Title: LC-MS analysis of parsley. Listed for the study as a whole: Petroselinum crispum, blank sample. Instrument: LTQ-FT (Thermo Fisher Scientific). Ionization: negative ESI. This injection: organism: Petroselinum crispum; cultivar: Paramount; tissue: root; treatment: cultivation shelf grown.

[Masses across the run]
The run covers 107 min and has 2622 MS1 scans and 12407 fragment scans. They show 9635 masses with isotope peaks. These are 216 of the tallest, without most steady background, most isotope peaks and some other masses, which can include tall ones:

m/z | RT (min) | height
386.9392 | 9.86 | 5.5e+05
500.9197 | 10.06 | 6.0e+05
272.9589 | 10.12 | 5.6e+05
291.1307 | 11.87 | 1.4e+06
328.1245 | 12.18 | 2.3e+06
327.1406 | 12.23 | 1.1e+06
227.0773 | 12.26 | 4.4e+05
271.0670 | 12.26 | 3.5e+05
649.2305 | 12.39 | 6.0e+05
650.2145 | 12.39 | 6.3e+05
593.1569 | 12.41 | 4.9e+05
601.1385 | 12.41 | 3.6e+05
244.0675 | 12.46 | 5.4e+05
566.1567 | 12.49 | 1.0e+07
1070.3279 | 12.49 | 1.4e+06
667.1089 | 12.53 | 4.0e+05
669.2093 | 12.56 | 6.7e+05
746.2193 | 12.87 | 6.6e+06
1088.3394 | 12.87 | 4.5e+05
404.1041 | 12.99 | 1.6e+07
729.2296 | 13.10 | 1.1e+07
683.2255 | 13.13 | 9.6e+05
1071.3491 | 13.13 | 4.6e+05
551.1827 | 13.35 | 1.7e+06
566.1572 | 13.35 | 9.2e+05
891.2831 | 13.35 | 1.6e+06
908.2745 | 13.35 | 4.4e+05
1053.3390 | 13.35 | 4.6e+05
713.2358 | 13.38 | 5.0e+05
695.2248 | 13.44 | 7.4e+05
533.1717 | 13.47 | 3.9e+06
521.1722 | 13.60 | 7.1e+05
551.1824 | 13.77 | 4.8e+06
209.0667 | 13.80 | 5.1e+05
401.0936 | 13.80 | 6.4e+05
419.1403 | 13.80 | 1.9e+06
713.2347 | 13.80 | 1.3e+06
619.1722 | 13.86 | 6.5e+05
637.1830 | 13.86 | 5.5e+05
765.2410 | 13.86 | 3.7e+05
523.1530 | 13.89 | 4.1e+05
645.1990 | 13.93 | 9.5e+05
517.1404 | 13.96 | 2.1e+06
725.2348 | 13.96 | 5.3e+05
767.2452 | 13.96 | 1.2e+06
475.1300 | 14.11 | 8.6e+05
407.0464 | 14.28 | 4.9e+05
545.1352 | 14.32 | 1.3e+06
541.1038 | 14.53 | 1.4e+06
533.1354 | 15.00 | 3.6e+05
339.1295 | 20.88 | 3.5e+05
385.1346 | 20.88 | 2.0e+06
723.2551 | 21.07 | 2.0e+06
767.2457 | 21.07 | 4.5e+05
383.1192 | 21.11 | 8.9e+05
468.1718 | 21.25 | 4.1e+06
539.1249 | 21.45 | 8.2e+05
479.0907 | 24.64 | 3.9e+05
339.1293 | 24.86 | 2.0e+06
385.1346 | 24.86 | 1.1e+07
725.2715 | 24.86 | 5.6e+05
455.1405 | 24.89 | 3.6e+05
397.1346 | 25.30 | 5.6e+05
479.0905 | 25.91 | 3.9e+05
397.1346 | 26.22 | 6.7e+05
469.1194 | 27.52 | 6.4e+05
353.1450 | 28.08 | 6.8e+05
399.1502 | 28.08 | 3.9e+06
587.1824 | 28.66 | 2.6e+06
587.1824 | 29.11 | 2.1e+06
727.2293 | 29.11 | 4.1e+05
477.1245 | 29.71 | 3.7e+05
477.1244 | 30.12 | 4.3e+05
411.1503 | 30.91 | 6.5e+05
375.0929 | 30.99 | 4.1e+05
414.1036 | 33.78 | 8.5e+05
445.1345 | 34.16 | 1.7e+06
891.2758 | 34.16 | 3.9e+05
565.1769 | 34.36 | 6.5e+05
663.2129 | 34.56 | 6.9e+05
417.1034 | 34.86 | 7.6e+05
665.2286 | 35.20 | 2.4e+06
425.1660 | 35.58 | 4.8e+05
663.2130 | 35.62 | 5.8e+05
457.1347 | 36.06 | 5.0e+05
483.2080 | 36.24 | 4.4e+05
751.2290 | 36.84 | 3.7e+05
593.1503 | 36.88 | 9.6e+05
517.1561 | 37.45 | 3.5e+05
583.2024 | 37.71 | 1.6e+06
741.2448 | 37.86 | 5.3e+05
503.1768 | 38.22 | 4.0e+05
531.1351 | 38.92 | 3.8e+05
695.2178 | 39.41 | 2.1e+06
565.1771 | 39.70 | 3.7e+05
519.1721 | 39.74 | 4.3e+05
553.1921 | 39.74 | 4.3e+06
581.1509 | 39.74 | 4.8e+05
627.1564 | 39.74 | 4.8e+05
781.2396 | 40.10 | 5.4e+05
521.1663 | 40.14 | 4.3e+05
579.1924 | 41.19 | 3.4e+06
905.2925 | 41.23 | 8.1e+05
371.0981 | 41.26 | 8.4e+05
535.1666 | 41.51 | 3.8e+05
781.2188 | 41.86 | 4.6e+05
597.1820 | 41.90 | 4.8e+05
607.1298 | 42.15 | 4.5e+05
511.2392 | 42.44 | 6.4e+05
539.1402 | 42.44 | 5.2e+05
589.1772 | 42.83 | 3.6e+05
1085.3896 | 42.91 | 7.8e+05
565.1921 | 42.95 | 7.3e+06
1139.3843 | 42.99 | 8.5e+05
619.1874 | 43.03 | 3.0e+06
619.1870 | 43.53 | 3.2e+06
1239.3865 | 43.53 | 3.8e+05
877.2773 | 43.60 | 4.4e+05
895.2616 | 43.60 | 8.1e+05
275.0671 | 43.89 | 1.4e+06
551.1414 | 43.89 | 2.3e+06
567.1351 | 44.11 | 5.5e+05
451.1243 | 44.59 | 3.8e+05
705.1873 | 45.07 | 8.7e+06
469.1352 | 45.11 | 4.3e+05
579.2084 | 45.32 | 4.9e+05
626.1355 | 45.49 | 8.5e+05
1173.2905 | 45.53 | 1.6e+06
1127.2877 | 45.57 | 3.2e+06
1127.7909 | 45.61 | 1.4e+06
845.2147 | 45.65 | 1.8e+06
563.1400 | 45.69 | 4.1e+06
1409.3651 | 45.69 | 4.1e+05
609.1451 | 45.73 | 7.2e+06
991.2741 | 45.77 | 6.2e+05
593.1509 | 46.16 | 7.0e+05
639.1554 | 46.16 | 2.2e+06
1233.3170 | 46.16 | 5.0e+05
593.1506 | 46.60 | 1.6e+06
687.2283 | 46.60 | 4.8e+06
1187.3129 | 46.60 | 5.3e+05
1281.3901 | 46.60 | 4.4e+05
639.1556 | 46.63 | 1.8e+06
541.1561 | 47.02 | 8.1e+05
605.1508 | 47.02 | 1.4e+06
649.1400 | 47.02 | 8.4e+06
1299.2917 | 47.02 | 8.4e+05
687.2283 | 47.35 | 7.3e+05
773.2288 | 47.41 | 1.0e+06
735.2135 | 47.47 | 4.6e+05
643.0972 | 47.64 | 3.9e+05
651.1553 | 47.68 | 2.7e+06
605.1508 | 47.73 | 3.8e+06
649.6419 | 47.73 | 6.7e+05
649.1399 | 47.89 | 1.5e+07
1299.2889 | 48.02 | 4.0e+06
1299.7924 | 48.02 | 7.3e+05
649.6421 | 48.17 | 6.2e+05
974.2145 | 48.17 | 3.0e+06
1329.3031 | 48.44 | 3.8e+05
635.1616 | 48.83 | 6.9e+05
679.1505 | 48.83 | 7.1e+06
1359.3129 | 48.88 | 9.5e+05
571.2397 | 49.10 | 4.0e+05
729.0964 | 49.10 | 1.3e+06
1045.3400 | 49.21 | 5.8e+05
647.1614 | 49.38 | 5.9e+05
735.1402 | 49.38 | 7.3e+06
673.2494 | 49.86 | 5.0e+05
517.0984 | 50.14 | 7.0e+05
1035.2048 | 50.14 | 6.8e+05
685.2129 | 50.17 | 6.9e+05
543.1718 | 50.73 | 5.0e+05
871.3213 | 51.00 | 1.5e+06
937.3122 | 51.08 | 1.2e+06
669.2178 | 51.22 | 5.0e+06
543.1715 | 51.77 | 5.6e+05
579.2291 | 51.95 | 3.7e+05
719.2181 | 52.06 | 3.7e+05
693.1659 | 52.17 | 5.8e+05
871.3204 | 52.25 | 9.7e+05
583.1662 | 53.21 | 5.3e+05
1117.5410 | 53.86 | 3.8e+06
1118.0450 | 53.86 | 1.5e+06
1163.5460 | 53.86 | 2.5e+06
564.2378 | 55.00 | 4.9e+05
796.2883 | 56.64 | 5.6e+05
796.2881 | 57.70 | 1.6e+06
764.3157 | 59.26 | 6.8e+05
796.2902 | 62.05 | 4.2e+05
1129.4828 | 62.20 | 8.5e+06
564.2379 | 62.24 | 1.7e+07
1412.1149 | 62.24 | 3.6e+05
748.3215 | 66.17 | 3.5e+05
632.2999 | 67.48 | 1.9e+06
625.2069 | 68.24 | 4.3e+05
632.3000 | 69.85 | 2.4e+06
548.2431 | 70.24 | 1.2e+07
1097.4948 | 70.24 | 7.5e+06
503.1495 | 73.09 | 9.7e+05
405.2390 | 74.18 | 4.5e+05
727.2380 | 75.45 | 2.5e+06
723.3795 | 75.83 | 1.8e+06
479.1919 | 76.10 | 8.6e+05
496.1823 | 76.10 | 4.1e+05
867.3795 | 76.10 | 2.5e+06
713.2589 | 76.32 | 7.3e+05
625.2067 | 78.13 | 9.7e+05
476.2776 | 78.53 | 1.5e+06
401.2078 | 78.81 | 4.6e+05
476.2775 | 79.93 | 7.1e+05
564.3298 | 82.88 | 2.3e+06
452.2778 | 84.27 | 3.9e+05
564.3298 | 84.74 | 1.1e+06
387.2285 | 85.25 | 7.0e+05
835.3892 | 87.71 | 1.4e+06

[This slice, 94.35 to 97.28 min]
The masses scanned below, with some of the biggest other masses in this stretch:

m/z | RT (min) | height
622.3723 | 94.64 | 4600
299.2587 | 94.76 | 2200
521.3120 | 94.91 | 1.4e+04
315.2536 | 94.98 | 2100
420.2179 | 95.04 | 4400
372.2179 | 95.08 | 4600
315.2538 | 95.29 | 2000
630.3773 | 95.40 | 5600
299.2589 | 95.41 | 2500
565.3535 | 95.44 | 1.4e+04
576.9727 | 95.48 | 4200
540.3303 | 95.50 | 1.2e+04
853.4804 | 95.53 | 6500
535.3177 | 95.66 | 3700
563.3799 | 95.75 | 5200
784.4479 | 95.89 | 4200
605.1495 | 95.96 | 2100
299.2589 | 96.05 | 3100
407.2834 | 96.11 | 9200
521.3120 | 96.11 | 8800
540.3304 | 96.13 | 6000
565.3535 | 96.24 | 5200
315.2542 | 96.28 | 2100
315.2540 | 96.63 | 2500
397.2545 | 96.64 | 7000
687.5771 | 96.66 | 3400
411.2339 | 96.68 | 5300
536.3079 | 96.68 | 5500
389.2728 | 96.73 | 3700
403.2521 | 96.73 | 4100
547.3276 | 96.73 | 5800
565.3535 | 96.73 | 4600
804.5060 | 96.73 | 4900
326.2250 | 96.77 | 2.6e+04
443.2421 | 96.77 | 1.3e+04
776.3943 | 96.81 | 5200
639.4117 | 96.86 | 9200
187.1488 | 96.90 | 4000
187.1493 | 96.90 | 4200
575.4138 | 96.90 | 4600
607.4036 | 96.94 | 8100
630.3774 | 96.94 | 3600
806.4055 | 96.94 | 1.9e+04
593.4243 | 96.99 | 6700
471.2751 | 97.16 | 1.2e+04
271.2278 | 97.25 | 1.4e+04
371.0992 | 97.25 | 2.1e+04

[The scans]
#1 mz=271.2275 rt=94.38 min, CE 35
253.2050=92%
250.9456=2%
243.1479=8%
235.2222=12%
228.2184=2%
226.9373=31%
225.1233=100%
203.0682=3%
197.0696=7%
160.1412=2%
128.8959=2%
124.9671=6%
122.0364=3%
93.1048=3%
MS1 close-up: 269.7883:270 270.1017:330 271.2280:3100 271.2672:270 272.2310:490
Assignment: Ion formula probably C16H31O3-. Much of the strong signal is not assigned to this ion.

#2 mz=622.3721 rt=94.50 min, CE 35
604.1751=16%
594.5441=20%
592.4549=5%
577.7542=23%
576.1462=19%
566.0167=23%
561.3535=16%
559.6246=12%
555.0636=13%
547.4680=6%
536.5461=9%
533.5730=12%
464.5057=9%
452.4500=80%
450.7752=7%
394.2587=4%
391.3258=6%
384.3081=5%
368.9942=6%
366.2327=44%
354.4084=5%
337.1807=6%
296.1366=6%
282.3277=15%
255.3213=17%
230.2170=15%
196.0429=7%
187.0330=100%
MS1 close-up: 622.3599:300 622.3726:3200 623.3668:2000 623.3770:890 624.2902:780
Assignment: Ion formula probably C30H57NO10P-. Much of the strong signal is not assigned to this ion.

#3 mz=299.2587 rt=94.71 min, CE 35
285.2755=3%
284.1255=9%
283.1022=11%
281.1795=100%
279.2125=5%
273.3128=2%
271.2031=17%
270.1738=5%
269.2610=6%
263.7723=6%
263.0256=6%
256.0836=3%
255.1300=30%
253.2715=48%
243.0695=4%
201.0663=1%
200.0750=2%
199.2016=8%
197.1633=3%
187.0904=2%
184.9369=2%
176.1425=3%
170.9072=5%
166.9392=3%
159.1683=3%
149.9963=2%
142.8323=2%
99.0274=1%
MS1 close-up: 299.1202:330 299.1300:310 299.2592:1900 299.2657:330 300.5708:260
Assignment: Ion formula probably C18H35O3-. Much of the strong signal is not assigned to this ion.

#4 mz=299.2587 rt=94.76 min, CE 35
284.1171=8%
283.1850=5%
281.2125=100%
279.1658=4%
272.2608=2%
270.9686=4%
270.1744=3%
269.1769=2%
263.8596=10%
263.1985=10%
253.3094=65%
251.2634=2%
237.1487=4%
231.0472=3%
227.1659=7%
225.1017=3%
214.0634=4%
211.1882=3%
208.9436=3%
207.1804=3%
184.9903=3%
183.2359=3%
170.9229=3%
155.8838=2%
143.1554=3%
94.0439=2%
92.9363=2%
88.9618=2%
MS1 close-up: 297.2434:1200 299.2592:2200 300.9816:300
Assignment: Ion formula probably C18H35O3-. Much of the strong signal is not assigned to this ion.

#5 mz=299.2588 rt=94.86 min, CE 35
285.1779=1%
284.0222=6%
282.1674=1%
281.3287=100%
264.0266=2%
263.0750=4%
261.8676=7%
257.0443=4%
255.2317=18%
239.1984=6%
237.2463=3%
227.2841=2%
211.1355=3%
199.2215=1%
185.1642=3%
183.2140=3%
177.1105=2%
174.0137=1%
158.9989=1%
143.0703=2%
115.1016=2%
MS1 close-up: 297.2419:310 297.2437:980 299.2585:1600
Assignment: Ion formula C18H35O3-; adduct and structure open. Much of the strong signal is not assigned to this ion.

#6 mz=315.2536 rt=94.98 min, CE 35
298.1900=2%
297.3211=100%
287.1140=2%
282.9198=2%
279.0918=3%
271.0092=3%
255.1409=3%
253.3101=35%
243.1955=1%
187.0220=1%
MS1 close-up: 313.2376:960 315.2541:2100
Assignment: Ion formula probably C18H35O4-. Much of the strong signal is not assigned to this ion.

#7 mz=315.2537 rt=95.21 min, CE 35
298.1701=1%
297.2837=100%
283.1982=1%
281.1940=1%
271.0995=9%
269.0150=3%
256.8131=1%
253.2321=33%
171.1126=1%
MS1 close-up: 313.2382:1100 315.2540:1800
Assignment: Ion formula probably C18H35O4-. Much of the strong signal is not assigned to this ion.

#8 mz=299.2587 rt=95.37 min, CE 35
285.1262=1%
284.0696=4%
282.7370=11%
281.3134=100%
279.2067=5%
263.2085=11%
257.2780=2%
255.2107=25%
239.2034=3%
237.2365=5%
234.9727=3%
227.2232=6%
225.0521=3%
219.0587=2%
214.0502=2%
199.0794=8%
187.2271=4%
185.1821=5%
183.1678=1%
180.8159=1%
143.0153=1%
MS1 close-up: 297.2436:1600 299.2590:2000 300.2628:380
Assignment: Ion formula probably C18H35O3-. Much of the strong signal is not assigned to this ion.

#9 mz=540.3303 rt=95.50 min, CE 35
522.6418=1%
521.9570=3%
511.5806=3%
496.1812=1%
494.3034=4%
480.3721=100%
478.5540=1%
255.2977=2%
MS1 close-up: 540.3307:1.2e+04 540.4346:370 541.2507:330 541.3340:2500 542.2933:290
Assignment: Ion formula probably C25H51NO9P-. Much of the strong signal is not assigned to this ion.

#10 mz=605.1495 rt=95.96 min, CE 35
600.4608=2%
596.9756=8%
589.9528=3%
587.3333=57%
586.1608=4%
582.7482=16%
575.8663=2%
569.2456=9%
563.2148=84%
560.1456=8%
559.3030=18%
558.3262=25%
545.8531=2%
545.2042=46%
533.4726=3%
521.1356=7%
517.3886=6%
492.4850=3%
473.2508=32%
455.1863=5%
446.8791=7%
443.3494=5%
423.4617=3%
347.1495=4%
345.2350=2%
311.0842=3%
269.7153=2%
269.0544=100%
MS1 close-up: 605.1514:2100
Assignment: Ion formula probably C28H29O15-. This scan alone may not settle the call. Much of the strong signal is not assigned to this ion.

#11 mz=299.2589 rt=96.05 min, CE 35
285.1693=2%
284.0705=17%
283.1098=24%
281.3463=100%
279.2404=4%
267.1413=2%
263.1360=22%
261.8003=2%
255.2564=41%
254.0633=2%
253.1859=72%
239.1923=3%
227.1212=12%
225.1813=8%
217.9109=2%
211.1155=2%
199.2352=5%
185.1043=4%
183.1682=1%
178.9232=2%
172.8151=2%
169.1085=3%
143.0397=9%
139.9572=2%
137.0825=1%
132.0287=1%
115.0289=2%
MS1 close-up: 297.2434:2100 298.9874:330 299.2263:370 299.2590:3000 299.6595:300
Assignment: Ion formula probably C18H35O3-. Much of the strong signal is not assigned to this ion.

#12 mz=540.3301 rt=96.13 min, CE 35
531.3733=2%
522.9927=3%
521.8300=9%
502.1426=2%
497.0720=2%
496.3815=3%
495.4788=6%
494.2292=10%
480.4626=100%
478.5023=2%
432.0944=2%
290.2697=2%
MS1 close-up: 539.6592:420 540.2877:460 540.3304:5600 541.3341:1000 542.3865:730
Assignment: Ion formula probably C25H51NO9P-. Much of the strong signal is not assigned to this ion.

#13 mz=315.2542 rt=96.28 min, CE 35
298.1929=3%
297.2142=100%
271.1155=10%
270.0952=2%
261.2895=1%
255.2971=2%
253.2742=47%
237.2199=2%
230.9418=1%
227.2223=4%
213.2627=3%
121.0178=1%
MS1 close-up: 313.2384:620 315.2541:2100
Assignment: Ion formula probably C18H35O4-. This scan alone may not settle the call. Much of the strong signal is not assigned to this ion.

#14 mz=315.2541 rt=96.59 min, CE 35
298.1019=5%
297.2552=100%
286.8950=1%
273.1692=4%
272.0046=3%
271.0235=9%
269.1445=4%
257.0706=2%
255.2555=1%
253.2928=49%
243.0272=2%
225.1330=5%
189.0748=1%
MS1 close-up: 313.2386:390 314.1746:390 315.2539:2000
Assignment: Ion formula probably C18H35O4-. Much of the strong signal is not assigned to this ion.

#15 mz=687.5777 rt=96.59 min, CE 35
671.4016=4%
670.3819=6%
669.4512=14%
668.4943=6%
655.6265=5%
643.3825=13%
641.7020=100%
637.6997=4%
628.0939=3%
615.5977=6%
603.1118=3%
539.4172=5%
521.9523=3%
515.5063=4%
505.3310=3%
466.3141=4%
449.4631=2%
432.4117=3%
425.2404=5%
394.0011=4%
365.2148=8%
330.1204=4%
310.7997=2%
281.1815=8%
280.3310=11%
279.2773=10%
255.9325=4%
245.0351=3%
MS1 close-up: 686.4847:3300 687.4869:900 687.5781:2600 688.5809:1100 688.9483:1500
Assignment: Ion formula probably C40H79O8-. Much of the strong signal is not assigned to this ion.

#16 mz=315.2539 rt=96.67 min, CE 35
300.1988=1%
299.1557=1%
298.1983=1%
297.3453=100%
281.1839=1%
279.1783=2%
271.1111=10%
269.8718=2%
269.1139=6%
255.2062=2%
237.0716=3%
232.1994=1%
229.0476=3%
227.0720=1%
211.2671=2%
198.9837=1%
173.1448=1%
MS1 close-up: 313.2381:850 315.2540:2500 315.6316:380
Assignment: Ion formula probably C18H35O4-. Much of the strong signal is not assigned to this ion.

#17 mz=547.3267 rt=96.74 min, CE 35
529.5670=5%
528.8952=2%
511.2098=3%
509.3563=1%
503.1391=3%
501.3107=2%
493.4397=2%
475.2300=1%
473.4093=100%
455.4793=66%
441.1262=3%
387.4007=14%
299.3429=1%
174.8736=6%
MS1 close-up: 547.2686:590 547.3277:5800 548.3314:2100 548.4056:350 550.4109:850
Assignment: Ion formula probably C31H47O8-. This scan alone may not settle the call. Much of the strong signal is not assigned to this ion.

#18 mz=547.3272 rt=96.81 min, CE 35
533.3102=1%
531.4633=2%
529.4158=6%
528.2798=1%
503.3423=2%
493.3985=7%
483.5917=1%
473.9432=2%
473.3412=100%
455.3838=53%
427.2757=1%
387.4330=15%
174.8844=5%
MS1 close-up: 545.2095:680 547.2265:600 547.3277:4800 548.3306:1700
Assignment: Ion formula probably C31H47O8-. This scan alone may not settle the call. Much of the strong signal is not assigned to this ion.

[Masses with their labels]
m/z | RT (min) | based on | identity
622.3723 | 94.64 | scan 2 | tentatively C30H57NO10P- (the spectrum may be mixed)
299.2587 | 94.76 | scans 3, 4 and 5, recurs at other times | tentatively C18H35O3- (the spectrum may be mixed) (perhaps background, or a peak's tail)
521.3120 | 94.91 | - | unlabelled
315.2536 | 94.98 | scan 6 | tentatively C18H35O4- (the spectrum may be mixed)
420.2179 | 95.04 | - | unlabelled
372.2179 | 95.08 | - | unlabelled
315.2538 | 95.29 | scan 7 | tentatively C18H35O4- (the spectrum may be mixed)
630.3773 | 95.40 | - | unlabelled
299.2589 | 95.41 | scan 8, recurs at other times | tentatively C18H35O3- (the spectrum may be mixed) (perhaps background, or a peak's tail)
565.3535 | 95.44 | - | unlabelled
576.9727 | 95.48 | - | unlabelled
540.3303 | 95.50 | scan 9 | tentatively C25H51NO9P- (the spectrum may be mixed)
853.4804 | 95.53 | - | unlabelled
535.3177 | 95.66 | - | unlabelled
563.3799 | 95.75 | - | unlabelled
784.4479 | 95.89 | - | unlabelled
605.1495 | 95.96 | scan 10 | tentatively C28H29O15- (the spectrum may be mixed)
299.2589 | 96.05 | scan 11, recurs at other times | tentatively C18H35O3- (the spectrum may be mixed) (perhaps background, or a peak's tail)
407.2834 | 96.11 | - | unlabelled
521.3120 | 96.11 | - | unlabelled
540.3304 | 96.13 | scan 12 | tentatively C25H51NO9P- (the spectrum may be mixed)
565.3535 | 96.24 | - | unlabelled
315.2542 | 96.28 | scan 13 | tentatively C18H35O4- (the spectrum may be mixed)
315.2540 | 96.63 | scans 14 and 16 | tentatively C18H35O4- (the spectrum may be mixed)
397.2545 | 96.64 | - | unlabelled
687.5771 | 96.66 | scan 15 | tentatively C40H79O8- (the spectrum may be mixed)
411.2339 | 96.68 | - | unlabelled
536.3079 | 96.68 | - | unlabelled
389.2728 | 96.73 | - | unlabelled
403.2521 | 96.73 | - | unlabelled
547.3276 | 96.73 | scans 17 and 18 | tentatively C31H47O8- (the spectrum may be mixed)
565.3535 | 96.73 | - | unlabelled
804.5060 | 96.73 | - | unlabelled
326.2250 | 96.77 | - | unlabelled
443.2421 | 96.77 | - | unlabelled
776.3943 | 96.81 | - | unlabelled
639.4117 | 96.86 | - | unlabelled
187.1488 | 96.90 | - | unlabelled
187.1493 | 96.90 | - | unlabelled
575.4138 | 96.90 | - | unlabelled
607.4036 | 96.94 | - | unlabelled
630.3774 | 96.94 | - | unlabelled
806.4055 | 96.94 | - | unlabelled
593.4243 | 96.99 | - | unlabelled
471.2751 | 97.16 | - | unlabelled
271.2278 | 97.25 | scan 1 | tentatively C16H31O3- (the spectrum may be mixed)
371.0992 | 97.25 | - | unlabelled